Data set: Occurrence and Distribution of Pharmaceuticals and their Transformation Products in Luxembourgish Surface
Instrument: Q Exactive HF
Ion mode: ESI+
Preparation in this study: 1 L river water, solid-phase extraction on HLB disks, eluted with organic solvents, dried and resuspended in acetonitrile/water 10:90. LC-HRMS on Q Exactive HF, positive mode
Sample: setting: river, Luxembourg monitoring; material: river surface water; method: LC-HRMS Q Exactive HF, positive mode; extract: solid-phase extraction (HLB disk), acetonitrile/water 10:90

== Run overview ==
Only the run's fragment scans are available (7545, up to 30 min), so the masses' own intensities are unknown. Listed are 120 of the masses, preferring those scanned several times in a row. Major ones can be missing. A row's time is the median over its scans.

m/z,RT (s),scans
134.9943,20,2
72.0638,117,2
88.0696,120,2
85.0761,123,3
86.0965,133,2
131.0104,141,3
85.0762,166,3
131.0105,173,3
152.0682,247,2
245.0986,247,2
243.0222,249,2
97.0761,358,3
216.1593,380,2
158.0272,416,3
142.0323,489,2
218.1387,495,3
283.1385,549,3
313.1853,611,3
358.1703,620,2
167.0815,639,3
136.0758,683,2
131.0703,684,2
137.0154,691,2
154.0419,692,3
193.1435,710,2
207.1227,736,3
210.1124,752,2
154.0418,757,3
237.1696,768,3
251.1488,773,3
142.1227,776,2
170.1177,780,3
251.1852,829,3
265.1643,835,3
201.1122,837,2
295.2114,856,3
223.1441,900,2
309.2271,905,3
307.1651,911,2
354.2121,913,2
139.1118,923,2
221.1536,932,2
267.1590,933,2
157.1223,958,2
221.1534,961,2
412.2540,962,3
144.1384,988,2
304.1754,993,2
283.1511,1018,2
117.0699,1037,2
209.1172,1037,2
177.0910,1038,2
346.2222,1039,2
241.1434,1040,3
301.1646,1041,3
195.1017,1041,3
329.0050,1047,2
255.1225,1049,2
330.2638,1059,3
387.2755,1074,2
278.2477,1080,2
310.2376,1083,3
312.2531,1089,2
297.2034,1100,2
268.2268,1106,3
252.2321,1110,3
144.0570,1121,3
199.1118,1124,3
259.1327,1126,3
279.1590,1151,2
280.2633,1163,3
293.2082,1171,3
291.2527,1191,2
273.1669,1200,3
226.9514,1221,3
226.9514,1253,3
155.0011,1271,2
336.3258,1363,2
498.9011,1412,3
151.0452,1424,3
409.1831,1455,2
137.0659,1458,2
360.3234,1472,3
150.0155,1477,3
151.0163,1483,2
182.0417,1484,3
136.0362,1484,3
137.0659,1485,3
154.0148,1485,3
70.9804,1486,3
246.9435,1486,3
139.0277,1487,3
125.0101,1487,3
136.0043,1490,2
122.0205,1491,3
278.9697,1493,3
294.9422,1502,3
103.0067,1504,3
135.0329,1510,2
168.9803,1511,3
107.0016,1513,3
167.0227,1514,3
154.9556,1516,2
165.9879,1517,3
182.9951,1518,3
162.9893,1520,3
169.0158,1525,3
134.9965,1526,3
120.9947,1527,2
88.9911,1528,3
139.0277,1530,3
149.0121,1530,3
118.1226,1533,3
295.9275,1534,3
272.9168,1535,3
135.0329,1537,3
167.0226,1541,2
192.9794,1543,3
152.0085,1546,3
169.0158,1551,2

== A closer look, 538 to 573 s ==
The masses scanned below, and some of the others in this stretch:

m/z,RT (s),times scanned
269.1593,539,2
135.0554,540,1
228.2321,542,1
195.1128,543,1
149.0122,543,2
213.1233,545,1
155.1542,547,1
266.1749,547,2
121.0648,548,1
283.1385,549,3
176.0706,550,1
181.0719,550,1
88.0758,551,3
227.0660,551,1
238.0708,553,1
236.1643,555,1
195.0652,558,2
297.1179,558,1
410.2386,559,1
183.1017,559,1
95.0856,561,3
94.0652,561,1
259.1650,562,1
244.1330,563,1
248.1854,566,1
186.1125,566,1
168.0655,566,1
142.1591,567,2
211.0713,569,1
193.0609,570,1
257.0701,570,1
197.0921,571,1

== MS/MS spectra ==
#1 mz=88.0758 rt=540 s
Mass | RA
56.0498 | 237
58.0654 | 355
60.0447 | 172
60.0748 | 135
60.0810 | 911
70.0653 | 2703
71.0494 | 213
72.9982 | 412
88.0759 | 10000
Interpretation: Ion formula C4H10NO+; adduct and structure open. Confidence 1.00.
Peaks:
88.0759: C4H10NO+ (precursor)
71.0494: C4H7O+ (NH3 lost)
70.0653: C4H8N+ (H2O lost)
60.0810: C3H10N+ (CO lost)
60.0447: C2H6NO+ (C2H4 lost)
58.0654: C3H8N+ (CH2O lost)
56.0498: C3H6N+ (CH4O lost)

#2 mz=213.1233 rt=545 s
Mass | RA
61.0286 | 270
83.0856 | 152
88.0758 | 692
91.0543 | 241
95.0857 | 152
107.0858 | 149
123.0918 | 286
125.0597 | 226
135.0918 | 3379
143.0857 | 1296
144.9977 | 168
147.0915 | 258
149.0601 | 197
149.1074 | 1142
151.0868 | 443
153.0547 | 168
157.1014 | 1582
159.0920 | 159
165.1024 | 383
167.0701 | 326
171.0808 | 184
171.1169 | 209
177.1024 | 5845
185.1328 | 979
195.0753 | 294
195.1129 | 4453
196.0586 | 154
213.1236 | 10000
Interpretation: Ion C10H17N2O3+, likely [M+H]+ of C10H16N2O3; structure open. Confidence 0.95. Likely class: Diazines.
Candidates for C10H16N2O3 [M+H]+, with the chance of each:
Cc1cnc(C)c(CC(O)C(O)CO)n1 (in silico) (0.08)
4-(5,6-dimethylpyrazin-2-yl)butane-1,2,3-triol, Cc1ncc(CC(O)C(O)CO)nc1C (0.07)
Cc1cnc(CC(O)C(O)CO)c(C)n1 (in silico) (0.04)
not listed (0.81)
Peaks:
213.1236: C10H17N2O3+ (precursor)
195.1129: C10H15N2O2+ (H2O lost)
177.1024: C10H13N2O+ (2 H2O lost)
167.0701: C9H11O3+ (CH6N2 lost)
165.1024: C9H13N2O+ (CH4O2 lost)
151.0868: C8H11N2O+ (C2H6O2 lost)
149.1074: C9H13N2+ (CH2O2 + H2O lost)
147.0915: C9H11N2+
135.0918: C8H11N2+ (C2H6O3 lost)
123.0918: C7H11N2+ (C3H6O3 lost)
91.0543: C7H7+
88.0758: C4H10NO+
61.0286: C2H5O2+

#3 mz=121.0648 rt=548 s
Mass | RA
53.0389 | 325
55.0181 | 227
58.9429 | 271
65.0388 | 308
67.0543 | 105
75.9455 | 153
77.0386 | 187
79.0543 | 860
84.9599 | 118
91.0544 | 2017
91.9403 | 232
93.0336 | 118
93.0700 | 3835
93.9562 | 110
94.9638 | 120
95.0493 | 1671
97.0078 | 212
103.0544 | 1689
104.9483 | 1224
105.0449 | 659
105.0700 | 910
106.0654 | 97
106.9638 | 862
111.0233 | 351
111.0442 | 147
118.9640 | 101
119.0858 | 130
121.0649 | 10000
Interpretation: Ion formula C8H9O+; adduct and structure open. Confidence 1.00.
Peaks:
121.0649: C8H9O+ (precursor)
103.0544: C8H7+ (H2O lost)
95.0493: C6H7O+ (C2H2 lost)
93.0700: C7H9+ (CO lost)
91.0544: C7H7+ (CH2O lost)
79.0543: C6H7+ (C2H2O lost)
77.0386: C6H5+ (C2H4O lost)
65.0388: C5H5+ (C3H4O lost)
55.0181: C3H3O+ (C5H6 lost)
53.0389: C4H5+ (C4H4O lost)

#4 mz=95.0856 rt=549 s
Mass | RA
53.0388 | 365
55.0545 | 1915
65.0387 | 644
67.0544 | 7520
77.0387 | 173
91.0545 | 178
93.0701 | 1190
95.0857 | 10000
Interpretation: Ion formula C7H11+; adduct and structure open. Confidence 1.00.
Candidates for C7H12O [M+H-H2O]+, with the chance of each:
2E,4Z-Heptadien-1-ol, CCC=CC=CCO (0.11)
not listed (0.89)
Peaks:
95.0857: C7H11+ (precursor)
67.0544: C5H7+ (C2H4 lost)
65.0387: C5H5+ (C2H6 lost)
55.0545: C4H7+ (C3H4 lost)
53.0388: C4H5+ (C3H6 lost)

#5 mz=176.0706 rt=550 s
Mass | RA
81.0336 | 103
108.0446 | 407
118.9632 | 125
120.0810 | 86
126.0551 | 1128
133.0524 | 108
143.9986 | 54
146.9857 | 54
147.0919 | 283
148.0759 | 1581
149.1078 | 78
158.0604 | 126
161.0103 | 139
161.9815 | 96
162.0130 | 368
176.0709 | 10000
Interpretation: Ion formula C10H10NO2+; adduct and structure open. Confidence 0.99.
Peaks:
176.0709: C10H10NO2+ (precursor)
158.0604: C10H8NO+ (H2O lost)
148.0759: C9H10NO+ (CO lost)
126.0551: C6H8NO2+ (C4H2 lost)
120.0810: C8H10N+ (C2O2 lost)
108.0446: C6H6NO+ (C4H4O lost)
81.0336: C5H5O+ (C5H5NO lost)

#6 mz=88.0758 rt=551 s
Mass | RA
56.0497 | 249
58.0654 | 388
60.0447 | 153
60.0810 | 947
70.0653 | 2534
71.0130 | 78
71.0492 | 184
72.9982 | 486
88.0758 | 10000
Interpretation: Ion formula C4H10NO+; adduct and structure open. Confidence 0.91.
Peaks:
88.0758: C4H10NO+ (precursor)
71.0492: C4H7O+ (NH3 lost)
70.0653: C4H8N+ (H2O lost)
60.0810: C3H10N+ (CO lost)
60.0447: C2H6NO+ (C2H4 lost)
58.0654: C3H8N+ (CH2O lost)
56.0497: C3H6N+ (CH4O lost)

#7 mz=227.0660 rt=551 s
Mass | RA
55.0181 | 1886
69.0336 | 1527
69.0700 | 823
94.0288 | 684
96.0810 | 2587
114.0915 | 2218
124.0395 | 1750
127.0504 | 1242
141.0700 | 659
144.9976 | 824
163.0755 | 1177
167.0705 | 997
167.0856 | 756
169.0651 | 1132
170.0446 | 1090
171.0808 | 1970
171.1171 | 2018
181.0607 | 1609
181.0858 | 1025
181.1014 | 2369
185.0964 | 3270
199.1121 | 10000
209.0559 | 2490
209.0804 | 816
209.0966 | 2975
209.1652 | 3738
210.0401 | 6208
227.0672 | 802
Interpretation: Ion formula probably C9H11N2O5+.

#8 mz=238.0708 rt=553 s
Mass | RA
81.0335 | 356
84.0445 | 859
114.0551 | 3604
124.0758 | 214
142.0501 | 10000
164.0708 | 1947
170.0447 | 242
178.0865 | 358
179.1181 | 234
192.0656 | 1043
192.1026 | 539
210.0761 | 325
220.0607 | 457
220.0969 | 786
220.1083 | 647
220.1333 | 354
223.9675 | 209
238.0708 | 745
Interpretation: Tentatively O=C(CN1C(=O)CCC1C(=O)O)c1ccco1 (C11H11NO5, [M+H]+). Confidence 0.66. Likely class: Carboxylic acids and derivatives.
Candidates for C11H11NO5 [M+H]+, with the chance of each:
O=C(CN1C(=O)CCC1C(=O)O)c1ccco1 (0.66)
not listed (0.34)
Peaks:
238.0708: C11H12NO5+ (precursor)
220.0607: C11H10NO4+ (H2O lost)
192.0656: C10H10NO3+ (CH2O2 lost)
164.0708: C9H10NO2+ (C2H2O3 lost)
142.0501: C6H8NO3+ (C5H4O2 lost)
114.0551: C5H8NO2+
84.0445: C4H6NO+

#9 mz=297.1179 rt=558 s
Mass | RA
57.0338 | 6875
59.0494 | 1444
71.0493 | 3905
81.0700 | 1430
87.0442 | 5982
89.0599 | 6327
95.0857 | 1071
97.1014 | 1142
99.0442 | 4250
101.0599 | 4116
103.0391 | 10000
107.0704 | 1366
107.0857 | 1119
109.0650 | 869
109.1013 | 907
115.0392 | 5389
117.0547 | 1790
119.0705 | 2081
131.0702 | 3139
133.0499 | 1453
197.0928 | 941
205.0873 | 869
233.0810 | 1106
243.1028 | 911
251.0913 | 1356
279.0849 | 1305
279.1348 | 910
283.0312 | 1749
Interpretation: Ion formula probably C11H21O9+. Confidence 0.60.
Candidates for C11H20O9 [M+H]+, with the chance of each:
COC1OCC(O)C(OC2OC(CO)C(O)C2O)C1O (0.14)
COC1OCC(O)C(OC2OCC(O)C(O)C2O)C1O (0.06)
not listed (0.80)
Peaks:
133.0499: C5H9O4+
131.0702: C6H11O3+
119.0705: C5H11O3+
117.0547: C5H9O3+
115.0392: C5H7O3+
109.1013: C8H13+
109.0650: C7H9O+
107.0857: C8H11+
107.0704: C4H11O3+
103.0391: C4H7O3+
101.0599: C5H9O2+
99.0442: C5H7O2+
97.1014: C7H13+
95.0857: C7H11+
89.0599: C4H9O2+
87.0442: C4H7O2+
81.0700: C6H9+
71.0493: C4H7O+
59.0494: C3H7O+
57.0338: C3H5O+

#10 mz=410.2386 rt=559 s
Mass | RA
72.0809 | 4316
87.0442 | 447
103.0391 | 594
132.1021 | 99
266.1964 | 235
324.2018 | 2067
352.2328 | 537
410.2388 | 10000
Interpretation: Candidate ion formulas, none certain: C18H36NO9+, score 0.85. Under C18H36NO9+: peaks explained: 352.2328 C16H34NO7+, 324.2018 C14H30NO7+, 266.1964 C12H28NO5+, 103.0391 C4H7O3+, 87.0442 C4H7O2+. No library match.

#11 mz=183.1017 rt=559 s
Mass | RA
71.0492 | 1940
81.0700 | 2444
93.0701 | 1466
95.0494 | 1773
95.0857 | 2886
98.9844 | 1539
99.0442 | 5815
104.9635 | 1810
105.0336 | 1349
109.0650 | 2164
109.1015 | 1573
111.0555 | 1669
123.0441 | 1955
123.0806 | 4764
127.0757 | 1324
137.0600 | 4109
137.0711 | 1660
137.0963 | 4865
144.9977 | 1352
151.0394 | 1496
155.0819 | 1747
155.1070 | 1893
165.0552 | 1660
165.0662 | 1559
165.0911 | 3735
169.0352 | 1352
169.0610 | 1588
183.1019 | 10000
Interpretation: Ion C10H15O3+, likely [M+H]+ of C10H14O3; structure open. Confidence 0.72.
Peaks:
183.1019: C10H15O3+ (precursor)
165.0911: C10H13O2+ (H2O lost)
155.1070: C9H15O2+ (CO lost)
137.0963: C9H13O+ (CH2O2 lost)
137.0600: C8H9O2+ (C2H6O lost)
127.0757: C7H11O2+ (C3H4O lost)
123.0806: C8H11O+ (C2H4O2 lost)
123.0441: C7H7O2+ (C3H8O lost)
109.1015: C8H13+ (C2H2O3 lost)
109.0650: C7H9O+ (C3H6O2 lost)
105.0336: C7H5O+
99.0442: C5H7O2+ (C5H8O lost)
95.0857: C7H11+ (C3H4O3 lost)
95.0494: C6H7O+ (C4H8O2 lost)
93.0701: C7H9+ (C3H6O3 lost)
81.0700: C6H9+
71.0492: C4H7O+

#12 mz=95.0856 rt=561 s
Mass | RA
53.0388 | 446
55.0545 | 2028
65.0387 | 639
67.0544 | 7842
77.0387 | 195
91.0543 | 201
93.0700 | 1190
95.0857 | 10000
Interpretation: Ion formula C7H11+; adduct and structure open. Confidence 1.00.
Candidates for C7H12O [M+H-H2O]+, with the chance of each:
2E,4Z-Heptadien-1-ol, CCC=CC=CCO (0.11)
not listed (0.89)
Peaks:
95.0857: C7H11+ (precursor)
67.0544: C5H7+ (C2H4 lost)
65.0387: C5H5+ (C2H6 lost)
55.0545: C4H7+ (C3H4 lost)
53.0388: C4H5+ (C3H6 lost)

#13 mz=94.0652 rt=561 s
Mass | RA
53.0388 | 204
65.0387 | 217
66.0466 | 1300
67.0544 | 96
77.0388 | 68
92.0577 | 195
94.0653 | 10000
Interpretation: Ion formula C6H8N+; adduct and structure open. Confidence 1.00. Likely class: Benzene and substituted derivatives.
Peaks:
94.0653: C6H8N+ (precursor)
77.0388: C6H5+ (NH3 lost)
67.0544: C5H7+ (HCN lost)
65.0387: C5H5+ (CH3N lost)
53.0388: C4H5+ (C2H3N lost)

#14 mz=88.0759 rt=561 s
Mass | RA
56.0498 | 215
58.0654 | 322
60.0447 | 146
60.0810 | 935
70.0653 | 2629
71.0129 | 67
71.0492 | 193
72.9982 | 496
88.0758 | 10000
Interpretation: Ion formula C4H10NO+; adduct and structure open. Confidence 0.91.
Peaks:
88.0758: C4H10NO+ (precursor)
71.0492: C4H7O+ (NH3 lost)
70.0653: C4H8N+ (H2O lost)
60.0810: C3H10N+ (CO lost)
60.0447: C2H6NO+ (C2H4 lost)
58.0654: C3H8N+ (CH2O lost)
56.0498: C3H6N+ (CH4O lost)

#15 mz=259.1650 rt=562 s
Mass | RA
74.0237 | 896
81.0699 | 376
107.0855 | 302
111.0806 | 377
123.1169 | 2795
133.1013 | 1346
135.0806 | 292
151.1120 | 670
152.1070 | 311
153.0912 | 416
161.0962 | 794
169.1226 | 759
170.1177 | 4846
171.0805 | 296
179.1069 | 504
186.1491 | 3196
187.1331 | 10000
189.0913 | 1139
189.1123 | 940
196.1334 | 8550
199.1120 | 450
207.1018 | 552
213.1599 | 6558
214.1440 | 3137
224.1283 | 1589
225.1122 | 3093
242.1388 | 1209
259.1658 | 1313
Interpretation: Ion C12H23N2O4+, likely [M+H]+ of C12H22N2O4; structure open. Confidence 0.88.
Peaks:
259.1658: C12H23N2O4+ (precursor)
242.1388: C12H20NO4+ (NH3 lost)
224.1283: C12H18NO3+ (H2O + NH3 lost)
214.1440: C11H20NO3+ (CH3NO lost)
213.1599: C11H21N2O2+ (CH2O2 lost)
196.1334: C11H18NO2+ (CH5NO2 lost)
189.1123: C9H17O4+ (C3H6N2 lost)
187.1331: C10H19O3+ (C2H4N2O lost)
186.1491: C10H20NO2+ (C2H3NO2 lost)
179.1069: C11H15O2+
170.1177: C9H16NO2+ (C3H7NO2 lost)
169.1226: C10H17O2+ (C2H6N2O2 lost)
161.0962: C11H13O+
153.0912: C9H13O2+
151.1120: C10H15O+
133.1013: C10H13+
123.1169: C9H15+
74.0237: C2H4NO2+

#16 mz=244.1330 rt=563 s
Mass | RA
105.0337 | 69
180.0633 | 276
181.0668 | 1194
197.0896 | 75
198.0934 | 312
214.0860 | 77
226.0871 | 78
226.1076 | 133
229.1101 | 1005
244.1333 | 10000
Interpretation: Ion formula probably C15H18NO2+.

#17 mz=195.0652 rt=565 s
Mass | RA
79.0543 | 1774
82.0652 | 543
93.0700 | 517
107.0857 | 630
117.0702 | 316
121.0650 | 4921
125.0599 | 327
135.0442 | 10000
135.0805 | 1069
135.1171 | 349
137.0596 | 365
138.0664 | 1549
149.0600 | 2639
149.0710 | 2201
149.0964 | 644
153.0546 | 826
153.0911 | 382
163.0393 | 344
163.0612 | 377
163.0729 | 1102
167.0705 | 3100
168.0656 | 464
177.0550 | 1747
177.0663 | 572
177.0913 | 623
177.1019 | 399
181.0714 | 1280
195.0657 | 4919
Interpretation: Ion C10H11O4+, likely [M+H]+ of C10H10O4; structure open. Confidence 0.82.
Peaks:
195.0657: C10H11O4+ (precursor)
177.0550: C10H9O3+ (H2O lost)
167.0705: C9H11O3+ (CO lost)
153.0546: C8H9O3+ (C2H2O lost)
149.0600: C9H9O2+ (CH2O2 lost)
135.0442: C8H7O2+ (C2H4O2 lost)
121.0650: C8H9O+ (C2H2O3 lost)
107.0857: C8H11+ (C2O4 lost)
93.0700: C7H9+
79.0543: C6H7+

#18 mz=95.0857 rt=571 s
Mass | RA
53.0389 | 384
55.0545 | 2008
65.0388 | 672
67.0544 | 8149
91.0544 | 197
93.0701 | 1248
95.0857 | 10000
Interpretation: Ion formula C7H11+; adduct and structure open. Confidence 1.00.
Peaks:
95.0857: C7H11+ (precursor)
67.0544: C5H7+ (C2H4 lost)
65.0388: C5H5+ (C2H6 lost)
55.0545: C4H7+ (C3H4 lost)
53.0389: C4H5+ (C3H6 lost)

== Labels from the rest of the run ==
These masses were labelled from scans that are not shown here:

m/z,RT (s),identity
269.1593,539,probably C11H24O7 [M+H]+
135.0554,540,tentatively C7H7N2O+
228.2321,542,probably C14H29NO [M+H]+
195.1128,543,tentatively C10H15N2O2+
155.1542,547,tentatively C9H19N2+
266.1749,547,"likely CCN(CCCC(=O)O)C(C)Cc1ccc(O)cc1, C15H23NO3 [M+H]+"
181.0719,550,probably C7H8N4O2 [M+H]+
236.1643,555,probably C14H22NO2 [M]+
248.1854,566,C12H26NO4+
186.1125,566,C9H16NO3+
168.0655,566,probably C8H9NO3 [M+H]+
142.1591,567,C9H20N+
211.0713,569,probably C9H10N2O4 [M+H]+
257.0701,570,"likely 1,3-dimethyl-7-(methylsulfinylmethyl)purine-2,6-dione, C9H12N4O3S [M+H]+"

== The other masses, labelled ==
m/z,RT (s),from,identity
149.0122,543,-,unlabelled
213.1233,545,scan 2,probably C10H16N2O3 [M+H]+
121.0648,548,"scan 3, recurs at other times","C8H9O+ (perhaps background, or a peak's tail)"
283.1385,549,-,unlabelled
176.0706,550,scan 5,C10H10NO2+
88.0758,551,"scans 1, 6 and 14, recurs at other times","C4H10NO+ (perhaps background, or a peak's tail)"
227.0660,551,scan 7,tentatively C9H11N2O5+
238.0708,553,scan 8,"tentatively O=C(CN1C(=O)CCC1C(=O)O)c1ccco1, C11H11NO5 [M+H]+"
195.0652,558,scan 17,probably C10H10O4 [M+H]+
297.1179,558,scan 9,tentatively C11H21O9+
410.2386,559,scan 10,unlabelled
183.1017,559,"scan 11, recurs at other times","probably C10H14O3 [M+H]+ (perhaps background, or a peak's tail)"
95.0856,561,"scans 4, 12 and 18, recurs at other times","C7H11+ (perhaps background, or a peak's tail)"
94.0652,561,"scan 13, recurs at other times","C6H8N+ (perhaps background, or a peak's tail)"
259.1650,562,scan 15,probably C12H22N2O4 [M+H]+
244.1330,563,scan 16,tentatively C15H18NO2+
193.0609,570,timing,probably [M+H-H2O]+ of the molecule that gives 211.0713 (C9H10N2O4)
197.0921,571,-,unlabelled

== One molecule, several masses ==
- At 569 s, 2 masses probably come from one molecule, C9H10N2O4: 211.0713 [M+H]+ and 193.0609 [M+H-H2O]+.